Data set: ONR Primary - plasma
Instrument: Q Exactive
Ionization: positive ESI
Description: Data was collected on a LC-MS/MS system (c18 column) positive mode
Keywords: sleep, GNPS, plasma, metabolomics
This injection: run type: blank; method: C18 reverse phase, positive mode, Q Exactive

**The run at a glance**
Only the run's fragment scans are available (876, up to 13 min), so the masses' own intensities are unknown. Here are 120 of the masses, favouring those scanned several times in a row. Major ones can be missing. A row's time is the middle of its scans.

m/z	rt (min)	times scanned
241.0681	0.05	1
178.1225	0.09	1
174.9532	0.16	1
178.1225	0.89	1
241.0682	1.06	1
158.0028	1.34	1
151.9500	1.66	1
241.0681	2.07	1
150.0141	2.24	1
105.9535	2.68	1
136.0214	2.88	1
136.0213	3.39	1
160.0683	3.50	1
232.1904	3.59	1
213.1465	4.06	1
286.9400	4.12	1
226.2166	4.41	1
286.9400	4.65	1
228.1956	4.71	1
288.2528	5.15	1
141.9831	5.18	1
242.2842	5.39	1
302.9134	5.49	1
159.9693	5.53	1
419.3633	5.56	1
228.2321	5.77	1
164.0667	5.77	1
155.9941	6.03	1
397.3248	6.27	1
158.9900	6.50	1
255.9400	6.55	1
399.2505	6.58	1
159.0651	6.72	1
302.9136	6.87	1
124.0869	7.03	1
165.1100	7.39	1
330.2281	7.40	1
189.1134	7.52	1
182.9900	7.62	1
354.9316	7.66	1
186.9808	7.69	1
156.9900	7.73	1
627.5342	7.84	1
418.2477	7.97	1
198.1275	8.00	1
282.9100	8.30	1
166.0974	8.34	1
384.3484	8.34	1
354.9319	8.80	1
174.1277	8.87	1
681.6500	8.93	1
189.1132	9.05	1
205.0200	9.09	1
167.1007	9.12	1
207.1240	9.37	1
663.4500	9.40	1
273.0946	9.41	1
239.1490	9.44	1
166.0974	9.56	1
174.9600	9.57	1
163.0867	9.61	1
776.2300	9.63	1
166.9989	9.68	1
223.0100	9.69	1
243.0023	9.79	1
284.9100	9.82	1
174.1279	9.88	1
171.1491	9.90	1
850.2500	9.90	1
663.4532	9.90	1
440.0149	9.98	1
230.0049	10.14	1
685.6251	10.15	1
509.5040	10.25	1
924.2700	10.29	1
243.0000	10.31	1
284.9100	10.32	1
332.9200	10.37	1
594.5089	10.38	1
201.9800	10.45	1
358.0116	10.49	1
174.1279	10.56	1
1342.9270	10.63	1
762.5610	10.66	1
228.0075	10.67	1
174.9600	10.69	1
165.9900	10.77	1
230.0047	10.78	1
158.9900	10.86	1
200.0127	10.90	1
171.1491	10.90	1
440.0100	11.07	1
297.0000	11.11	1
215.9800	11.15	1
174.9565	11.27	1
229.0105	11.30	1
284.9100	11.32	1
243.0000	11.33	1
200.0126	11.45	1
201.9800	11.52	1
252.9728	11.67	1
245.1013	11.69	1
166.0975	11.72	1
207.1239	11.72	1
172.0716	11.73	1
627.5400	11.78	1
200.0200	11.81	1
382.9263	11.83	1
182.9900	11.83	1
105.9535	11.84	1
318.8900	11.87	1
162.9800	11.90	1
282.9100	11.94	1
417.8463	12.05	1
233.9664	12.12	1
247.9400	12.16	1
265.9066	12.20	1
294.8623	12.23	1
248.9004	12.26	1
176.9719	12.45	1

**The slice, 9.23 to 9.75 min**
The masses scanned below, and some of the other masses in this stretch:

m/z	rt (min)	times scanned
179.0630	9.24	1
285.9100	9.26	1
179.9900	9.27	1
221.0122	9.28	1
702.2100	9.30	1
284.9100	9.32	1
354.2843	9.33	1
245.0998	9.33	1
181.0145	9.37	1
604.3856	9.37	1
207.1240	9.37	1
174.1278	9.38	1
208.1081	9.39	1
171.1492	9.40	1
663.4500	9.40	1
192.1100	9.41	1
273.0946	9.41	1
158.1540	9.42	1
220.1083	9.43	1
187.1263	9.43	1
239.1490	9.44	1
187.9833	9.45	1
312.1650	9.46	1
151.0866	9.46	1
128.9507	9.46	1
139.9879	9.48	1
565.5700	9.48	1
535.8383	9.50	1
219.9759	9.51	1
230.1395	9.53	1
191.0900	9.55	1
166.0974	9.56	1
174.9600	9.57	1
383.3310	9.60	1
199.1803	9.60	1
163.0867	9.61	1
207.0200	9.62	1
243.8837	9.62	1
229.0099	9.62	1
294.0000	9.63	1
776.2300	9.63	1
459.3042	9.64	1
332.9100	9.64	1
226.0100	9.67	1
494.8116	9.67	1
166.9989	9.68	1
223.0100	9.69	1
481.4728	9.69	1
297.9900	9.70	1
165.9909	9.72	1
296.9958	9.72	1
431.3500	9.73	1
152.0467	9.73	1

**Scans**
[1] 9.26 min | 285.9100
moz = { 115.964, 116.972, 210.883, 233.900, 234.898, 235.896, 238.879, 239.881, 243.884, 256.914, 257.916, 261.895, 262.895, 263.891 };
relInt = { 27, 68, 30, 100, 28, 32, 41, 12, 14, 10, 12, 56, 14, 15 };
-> Reads as inorganic or metal-containing ion. Estimated probability 0.80.

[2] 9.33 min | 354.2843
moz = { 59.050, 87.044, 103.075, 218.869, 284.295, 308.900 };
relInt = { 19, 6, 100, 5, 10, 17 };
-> C17H40NO6+; most likely C17H36O6 as [M+NH4]+. No structure assigned. Estimated probability 0.71.
Peak assignments:
- 59.050 C3H7O+
- 87.044 C4H7O2+
- 103.075 C5H11O2+
Ranked candidates for C17H36O6 [M+NH4]+:
- CCCCOCCOCCOCOCCOCCOCCCC: 0.21
- CCCCCCOCCOCCOCCOCCOCCOC: 0.07
- not listed: 0.72

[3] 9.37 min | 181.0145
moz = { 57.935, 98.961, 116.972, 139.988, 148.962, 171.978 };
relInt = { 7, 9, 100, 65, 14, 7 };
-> Reads as inorganic or metal-containing ion. Estimated probability 0.80.

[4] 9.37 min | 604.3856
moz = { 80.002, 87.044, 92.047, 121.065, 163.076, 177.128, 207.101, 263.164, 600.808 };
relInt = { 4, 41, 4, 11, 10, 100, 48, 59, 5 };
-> Likely Cc1cc(CCC(=O)OCCOCCOCCOC(=O)CCc2cc(C)c(O)c(C(C)(C)C)c2)cc(C(C)(C)C)c1O (C34H50O8, [M+NH4]+). Estimated probability 0.84. Likely class: Benzene and substituted derivatives.
Peak assignments:
- 87.044 C4H7O2+
- 121.065 C8H9O+
- 163.076 C10H11O2+
- 177.128 C12H17O+ (*Cc1cc(C)c(O)c(C(C)(C)C)c1)
- 207.101 C12H15O3+
- 263.164 C16H23O3+ (*CCOC(=O)CCc1cc(C)c(O)c(C(C)(C)C)c1)
Ranked candidates for C34H50O8 [M+NH4]+:
- Cc1cc(CCC(=O)OCCOCCOCCOC(=O)CCc2cc(C)c(O)c(C(C)(C)C)c2)cc(C(C)(C)C)c1O: 0.84
- not listed: 0.16

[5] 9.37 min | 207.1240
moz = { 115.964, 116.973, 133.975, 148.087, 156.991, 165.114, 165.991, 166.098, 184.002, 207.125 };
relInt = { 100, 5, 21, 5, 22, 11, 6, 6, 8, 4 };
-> Best ion formula, uncertain: C10H15N4O+. Another ion of the same compound would help confirm this. Much of the strong signal is not assigned to this ion.

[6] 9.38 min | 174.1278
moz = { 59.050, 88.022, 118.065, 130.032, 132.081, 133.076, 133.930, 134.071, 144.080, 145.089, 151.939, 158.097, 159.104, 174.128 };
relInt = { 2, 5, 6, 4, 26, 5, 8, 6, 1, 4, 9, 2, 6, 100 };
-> Tentatively 2,2,4-Trimethyl-1,2-dihydroquinoline, CC1=CC(C)(C)Nc2ccccc21 (C12H15N, [M+H]+). Estimated probability 0.62.
Peak assignments:
- 118.065 C8H8N+ (C4H8 lost)
- 132.081 C9H10N+ (C3H6 lost)
- 144.080 C10H10N+ (C2H6 lost)
- 145.089 C10H11N+•
- 158.097 C11H12N+ (CH4 lost)
- 159.104 C11H13N+•
- 174.128 C12H16N+ (precursor)
Ranked candidates for C12H15N [M+H]+:
- 2,2,4-Trimethyl-1,2-dihydroquinoline, CC1=CC(C)(C)Nc2ccccc21: 0.62
- not listed: 0.38

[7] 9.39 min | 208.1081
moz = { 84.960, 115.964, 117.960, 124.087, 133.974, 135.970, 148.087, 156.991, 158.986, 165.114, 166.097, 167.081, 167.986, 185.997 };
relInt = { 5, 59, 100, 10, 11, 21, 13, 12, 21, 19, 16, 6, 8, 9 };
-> Best ion formula, uncertain: C10H14N3O2+. Another ion of the same compound would help confirm this. Much of the strong signal is not assigned to this ion.

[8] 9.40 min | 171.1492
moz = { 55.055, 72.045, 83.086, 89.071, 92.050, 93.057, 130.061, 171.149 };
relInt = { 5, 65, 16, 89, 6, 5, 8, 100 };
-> Tentatively 3-Cyclohexyl-1,1-dimethylurea, CN(C)C(=O)NC1CCCCC1 (C9H18N2O, [M+H]+). Estimated probability 0.58.
Peak assignments:
- 55.055 C4H7+
- 72.045 C3H6NO+ (C6H13N lost)
- 83.086 C6H11+ (C3H8N2O lost)
- 89.071 C3H9N2O+ (C6H10 lost)
- 92.050 C6H6N+
- 171.149 C9H19N2O+ (precursor)
Ranked candidates for C9H18N2O [M+H]+:
- 3-Cyclohexyl-1,1-dimethylurea, CN(C)C(=O)NC1CCCCC1: 0.58
- not listed: 0.42

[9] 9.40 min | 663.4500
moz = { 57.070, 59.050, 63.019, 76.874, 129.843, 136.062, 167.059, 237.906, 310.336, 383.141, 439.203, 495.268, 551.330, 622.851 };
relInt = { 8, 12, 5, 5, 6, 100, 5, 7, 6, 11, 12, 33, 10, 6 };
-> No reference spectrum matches. Formula: undetermined.

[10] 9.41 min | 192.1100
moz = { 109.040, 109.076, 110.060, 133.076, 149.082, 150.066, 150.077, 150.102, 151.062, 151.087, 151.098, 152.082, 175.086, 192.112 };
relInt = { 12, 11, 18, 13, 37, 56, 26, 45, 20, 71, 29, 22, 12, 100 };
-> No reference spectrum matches. Formula: undetermined.

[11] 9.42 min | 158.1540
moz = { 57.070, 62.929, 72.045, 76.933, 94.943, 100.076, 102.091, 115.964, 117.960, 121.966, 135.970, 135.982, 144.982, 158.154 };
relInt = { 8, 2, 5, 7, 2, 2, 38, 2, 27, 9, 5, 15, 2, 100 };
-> C9H20NO+; most likely C9H19NO as [M+H]+. No structure assigned.

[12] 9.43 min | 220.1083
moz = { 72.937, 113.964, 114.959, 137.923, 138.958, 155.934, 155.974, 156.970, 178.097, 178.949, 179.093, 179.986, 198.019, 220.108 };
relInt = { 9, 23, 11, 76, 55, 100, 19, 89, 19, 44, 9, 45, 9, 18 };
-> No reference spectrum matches. Formula: undetermined. Neutral losses: C2H2O to 178.097.

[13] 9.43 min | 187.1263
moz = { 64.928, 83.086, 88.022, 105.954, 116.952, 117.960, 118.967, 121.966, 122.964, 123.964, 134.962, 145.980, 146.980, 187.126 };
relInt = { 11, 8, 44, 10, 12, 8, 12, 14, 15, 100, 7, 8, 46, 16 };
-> Best ion formula, uncertain: C9H19N2S+. This spectrum alone may not be enough to confirm it. Much of the strong signal is not assigned to this ion.

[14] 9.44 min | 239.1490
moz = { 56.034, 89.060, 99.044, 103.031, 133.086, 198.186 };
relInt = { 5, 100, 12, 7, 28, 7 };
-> Likely pentaethylene glycol, OCCOCCOCCOCCOCCO (C10H22O6, [M+H]+). Estimated probability 0.77.
Peak assignments:
- 89.060 C4H9O2+ (*CCOCCO)
- 99.044 C5H7O2+
- 133.086 C6H13O3+ (*CCOCCOCCO)
Ranked candidates for C10H22O6 [M+H]+:
- pentaethylene glycol, OCCOCCOCCOCCOCCO: 0.77
- not listed: 0.23

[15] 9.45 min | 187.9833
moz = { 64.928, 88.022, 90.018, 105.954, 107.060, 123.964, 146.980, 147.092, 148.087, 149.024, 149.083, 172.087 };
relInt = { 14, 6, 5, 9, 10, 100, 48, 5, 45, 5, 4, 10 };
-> Reads as inorganic or metal-containing ion. A better scan would help confirm this. Estimated probability 0.78.

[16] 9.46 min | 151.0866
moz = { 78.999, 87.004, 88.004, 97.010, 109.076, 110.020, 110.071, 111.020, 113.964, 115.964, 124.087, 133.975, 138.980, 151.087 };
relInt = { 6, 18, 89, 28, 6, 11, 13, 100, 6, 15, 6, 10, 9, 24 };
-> Best ion formula, uncertain: C8H11N2O+. Much of the strong signal is not assigned to this ion.

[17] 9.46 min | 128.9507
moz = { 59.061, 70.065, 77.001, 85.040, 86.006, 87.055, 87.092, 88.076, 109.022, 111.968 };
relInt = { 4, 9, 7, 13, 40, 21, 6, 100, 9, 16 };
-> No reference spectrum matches. Formula: undetermined.

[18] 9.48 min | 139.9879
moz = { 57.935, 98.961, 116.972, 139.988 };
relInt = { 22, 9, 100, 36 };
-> Reads as inorganic or metal-containing ion. A better scan would help confirm this. Estimated probability 0.78.

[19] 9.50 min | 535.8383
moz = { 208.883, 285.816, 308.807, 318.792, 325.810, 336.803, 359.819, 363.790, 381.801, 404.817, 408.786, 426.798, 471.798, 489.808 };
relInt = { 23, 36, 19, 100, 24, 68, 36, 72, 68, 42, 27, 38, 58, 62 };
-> Reads as inorganic or metal-containing ion. Estimated probability 0.80.

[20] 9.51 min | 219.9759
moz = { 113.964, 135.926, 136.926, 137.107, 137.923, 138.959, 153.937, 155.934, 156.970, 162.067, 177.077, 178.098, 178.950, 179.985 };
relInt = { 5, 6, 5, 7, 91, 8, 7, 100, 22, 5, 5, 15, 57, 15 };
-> Reads as inorganic or metal-containing ion. Estimated probability 0.80.

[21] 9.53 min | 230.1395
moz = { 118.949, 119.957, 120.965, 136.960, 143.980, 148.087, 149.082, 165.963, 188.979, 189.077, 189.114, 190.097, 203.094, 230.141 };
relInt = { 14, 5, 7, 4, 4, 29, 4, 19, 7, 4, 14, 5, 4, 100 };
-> The ion is C12H16N5+. A better scan would help confirm this.

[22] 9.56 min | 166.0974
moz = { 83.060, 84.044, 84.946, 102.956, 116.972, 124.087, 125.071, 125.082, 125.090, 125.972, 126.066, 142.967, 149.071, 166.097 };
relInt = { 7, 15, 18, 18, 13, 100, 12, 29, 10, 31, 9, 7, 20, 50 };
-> C8H12N3O+; most likely C8H11N3O as [M+H]+. No structure assigned. Estimated probability 0.88.
Peak assignments:
- 83.060 C4H7N2+ (C4H5NO lost)
- 84.044 C4H6NO+ (C4H6N2 lost)
- 124.087 C6H10N3+ (C2H2O lost)
- 125.071 C6H9N2O+ (C2H3N lost)
- 126.066 C5H8N3O+ (C3H4 lost)
- 149.071 C8H9N2O+ (NH3 lost)
- 166.097 C8H12N3O+ (precursor)
Ranked candidates for C8H11N3O [M+H]+:
- N-(4,6-dimethylpyrimidin-2-yl)acetamide, CC(=O)Nc1nc(C)cc(C)n1: 0.08
- N-(2,6-dimethylpyrimidin-4-yl)acetamide, CC(=O)Nc1cc(C)nc(C)n1 (in silico): 0.04
- 1-(4,6-dimethyl-1,3,5-triazin-2-yl)propan-2-one, CC(=O)Cc1nc(C)nc(C)n1: 0.04
- not listed: 0.84

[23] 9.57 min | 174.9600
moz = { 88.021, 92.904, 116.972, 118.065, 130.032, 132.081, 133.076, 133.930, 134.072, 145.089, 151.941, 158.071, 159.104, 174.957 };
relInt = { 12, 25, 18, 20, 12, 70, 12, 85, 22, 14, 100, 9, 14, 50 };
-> Reads as inorganic or metal-containing ion. A better scan would help confirm this. Estimated probability 0.78.

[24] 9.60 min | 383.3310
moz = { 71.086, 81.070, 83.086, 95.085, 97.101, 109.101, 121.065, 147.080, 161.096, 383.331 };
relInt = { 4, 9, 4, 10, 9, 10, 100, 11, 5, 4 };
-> Best ion formula, uncertain: C27H43O+. A better scan would help confirm this. Estimated probability 0.89.
Peak assignments:
- 71.086 C5H11+
- 81.070 C6H9+
- 83.086 C6H11+
- 95.085 C7H11+
- 97.101 C7H13+
- 109.101 C8H13+
- 121.065 C8H9O+
- 147.080 C10H11O+
- 161.096 C11H13O+
- 383.331 C27H43O+ (precursor)

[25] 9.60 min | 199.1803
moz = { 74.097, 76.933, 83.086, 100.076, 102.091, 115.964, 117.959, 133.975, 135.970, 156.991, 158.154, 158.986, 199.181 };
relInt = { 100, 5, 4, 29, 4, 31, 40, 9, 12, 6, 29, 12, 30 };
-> C11H23N2O+; most likely C11H22N2O as [M+H]+. No structure assigned. Estimated probability 0.75. Likely class: Organic carbonic acids and derivatives.
Peak assignments:
- 74.097 C4H12N+
- 83.086 C6H11+
- 100.076 C5H10NO+ (C6H13N lost)
- 102.091 C5H12NO+ (C6H11N lost)
- 158.154 C9H20NO+ (C2H3N lost)
- 199.181 C11H23N2O+ (precursor)
Ranked candidates for C11H22N2O [M+H]+:
- 3-cyclohexyl-1,1-diethylurea, CCN(CC)C(=O)NC1CCCCC1: 0.49
- not listed: 0.51

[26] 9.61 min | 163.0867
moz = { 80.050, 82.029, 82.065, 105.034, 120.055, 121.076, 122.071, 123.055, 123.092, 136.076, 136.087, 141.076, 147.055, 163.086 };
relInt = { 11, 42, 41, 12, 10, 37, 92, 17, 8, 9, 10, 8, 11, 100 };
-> Best ion formula, uncertain: C9H11N2O+. This spectrum alone may not be enough to confirm it. Estimated probability 0.71.
Peak assignments:
- 80.050 C5H6N+ (C4H5NO lost)
- 82.029 C4H4NO+ (C5H7N lost)
- 82.065 C5H8N+ (C4H3NO lost)
- 105.034 C7H5O+ (C2H6N2 lost)
- 121.076 C7H9N2+ (C2H2O lost)
- 123.055 C6H7N2O+ (C3H4 lost)
- 136.076 C8H10NO+ (HCN lost)
- 147.055 C8H7N2O+ (CH4 lost)
- 163.086 C9H11N2O+ (precursor)

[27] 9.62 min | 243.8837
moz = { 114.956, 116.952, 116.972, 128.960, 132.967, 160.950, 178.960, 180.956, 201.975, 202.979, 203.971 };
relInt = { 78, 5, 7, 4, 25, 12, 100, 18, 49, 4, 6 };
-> Reads as inorganic or metal-containing ion. Estimated probability 0.80.

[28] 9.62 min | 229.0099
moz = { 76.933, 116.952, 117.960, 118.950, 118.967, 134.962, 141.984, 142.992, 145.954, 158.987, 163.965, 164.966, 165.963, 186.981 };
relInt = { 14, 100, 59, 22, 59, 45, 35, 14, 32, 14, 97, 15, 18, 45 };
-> Reads as inorganic or metal-containing ion. Estimated probability 0.80.

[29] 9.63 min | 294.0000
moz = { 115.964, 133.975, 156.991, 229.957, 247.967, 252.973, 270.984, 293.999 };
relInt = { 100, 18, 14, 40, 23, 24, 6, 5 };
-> Reads as inorganic or metal-containing ion. Estimated probability 0.80.

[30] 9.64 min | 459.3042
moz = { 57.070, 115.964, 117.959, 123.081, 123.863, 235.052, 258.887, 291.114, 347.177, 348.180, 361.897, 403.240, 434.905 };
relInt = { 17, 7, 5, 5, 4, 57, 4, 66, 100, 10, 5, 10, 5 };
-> C28H44O3P+; most likely C28H43O3P as [M+H]+. No structure assigned. Estimated probability 0.89. Likely class: Benzene and substituted derivatives.
Peak assignments:
- 57.070 C4H9+
- 235.052 C12H12O3P+
- 291.114 C16H20O3P+
- 347.177 C20H28O3P+
- 403.240 C24H36O3P+ (C4H8 lost)
Ranked candidates for C28H43O3P [M+H]+:
- bis(2,4-ditert-butylphenyl) hydrogen phosphite, CC(C)(C)c1ccc(OP(O)Oc2ccc(C(C)(C)C)cc2C(C)(C)C)c(C(C)(C)C)c1: 0.30
- bis(3,5-ditert-butylphenyl) hydrogen phosphite, CC(C)(C)c1cc(OP(O)Oc2cc(C(C)(C)C)cc(C(C)(C)C)c2)cc(C(C)(C)C)c1: 0.03
- bis(3,4-ditert-butylphenyl) hydrogen phosphite, CC(C)(C)c1ccc(OP(O)Oc2ccc(C(C)(C)C)c(C(C)(C)C)c2)cc1C(C)(C)C: 0.03
- not listed: 0.64

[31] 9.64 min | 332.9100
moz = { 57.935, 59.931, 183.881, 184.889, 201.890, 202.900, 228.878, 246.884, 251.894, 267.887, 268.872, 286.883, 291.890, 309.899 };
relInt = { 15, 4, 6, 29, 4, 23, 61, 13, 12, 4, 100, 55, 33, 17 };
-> Reads as inorganic or metal-containing ion. Estimated probability 0.80.

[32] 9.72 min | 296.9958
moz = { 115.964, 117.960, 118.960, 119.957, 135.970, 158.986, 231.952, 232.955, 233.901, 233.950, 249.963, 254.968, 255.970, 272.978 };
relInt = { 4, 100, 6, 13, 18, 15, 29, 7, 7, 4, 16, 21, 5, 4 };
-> Reads as inorganic or metal-containing ion. Estimated probability 0.80.

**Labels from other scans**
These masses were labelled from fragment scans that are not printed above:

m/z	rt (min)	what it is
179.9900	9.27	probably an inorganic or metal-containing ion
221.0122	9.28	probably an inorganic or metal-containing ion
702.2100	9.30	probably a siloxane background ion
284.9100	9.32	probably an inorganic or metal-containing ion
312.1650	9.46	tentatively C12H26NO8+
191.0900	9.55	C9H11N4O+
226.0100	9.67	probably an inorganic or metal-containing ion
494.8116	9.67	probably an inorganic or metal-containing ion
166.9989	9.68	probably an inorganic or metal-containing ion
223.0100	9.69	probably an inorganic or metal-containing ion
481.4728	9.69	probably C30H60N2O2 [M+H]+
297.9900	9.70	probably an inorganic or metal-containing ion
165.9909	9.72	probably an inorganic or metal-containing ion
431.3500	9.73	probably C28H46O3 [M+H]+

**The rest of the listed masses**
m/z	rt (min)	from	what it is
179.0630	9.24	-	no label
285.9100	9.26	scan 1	probably an inorganic or metal-containing ion
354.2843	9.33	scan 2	probably C17H36O6 [M+NH4]+
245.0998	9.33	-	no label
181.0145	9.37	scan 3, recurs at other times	probably an inorganic or metal-containing ion (perhaps background, or a peak's tail)
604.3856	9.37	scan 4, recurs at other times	likely Cc1cc(CCC(=O)OCCOCCOCCOC(=O)CCc2cc(C)c(O)c(C(C)(C)C)c2)cc(C(C)(C)C)c1O, C34H50O8 [M+NH4]+, usually a lab contaminant (perhaps background, or a peak's tail)
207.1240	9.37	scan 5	tentatively C10H15N4O+ (the spectrum may be mixed)
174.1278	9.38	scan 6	tentatively 2,2,4-Trimethyl-1,2-dihydroquinoline, C12H15N [M+H]+, usually a lab contaminant
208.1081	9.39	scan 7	tentatively C10H14N3O2+ (the spectrum may be mixed)
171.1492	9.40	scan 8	tentatively 3-Cyclohexyl-1,1-dimethylurea, C9H18N2O [M+H]+
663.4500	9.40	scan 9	no label
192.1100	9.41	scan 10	no label
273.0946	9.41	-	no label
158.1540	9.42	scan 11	probably C9H19NO [M+H]+
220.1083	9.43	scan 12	no label
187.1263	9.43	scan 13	tentatively C9H19N2S+ (the spectrum may be mixed)
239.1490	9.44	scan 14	likely pentaethylene glycol, C10H22O6 [M+H]+, usually a lab contaminant
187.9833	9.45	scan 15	probably an inorganic or metal-containing ion
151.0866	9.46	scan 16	tentatively C8H11N2O+ (the spectrum may be mixed)
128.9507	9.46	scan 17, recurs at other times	no label (perhaps background, or a peak's tail)
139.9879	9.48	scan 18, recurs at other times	probably an inorganic or metal-containing ion (perhaps background, or a peak's tail)
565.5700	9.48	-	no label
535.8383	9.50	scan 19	probably an inorganic or metal-containing ion
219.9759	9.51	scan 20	probably an inorganic or metal-containing ion
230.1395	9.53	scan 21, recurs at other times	probably C12H16N5+ (perhaps background, or a peak's tail)
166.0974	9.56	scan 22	probably C8H11N3O [M+H]+
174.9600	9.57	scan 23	probably an inorganic or metal-containing ion
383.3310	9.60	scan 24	tentatively C27H43O+
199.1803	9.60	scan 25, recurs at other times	probably C11H22N2O [M+H]+ (perhaps background, or a peak's tail)
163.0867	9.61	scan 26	tentatively C9H11N2O+
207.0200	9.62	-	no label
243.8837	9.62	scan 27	probably an inorganic or metal-containing ion
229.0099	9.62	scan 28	probably an inorganic or metal-containing ion
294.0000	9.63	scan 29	probably an inorganic or metal-containing ion
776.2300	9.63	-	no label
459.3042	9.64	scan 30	probably C28H43O3P [M+H]+
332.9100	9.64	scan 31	probably an inorganic or metal-containing ion
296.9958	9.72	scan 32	probably an inorganic or metal-containing ion
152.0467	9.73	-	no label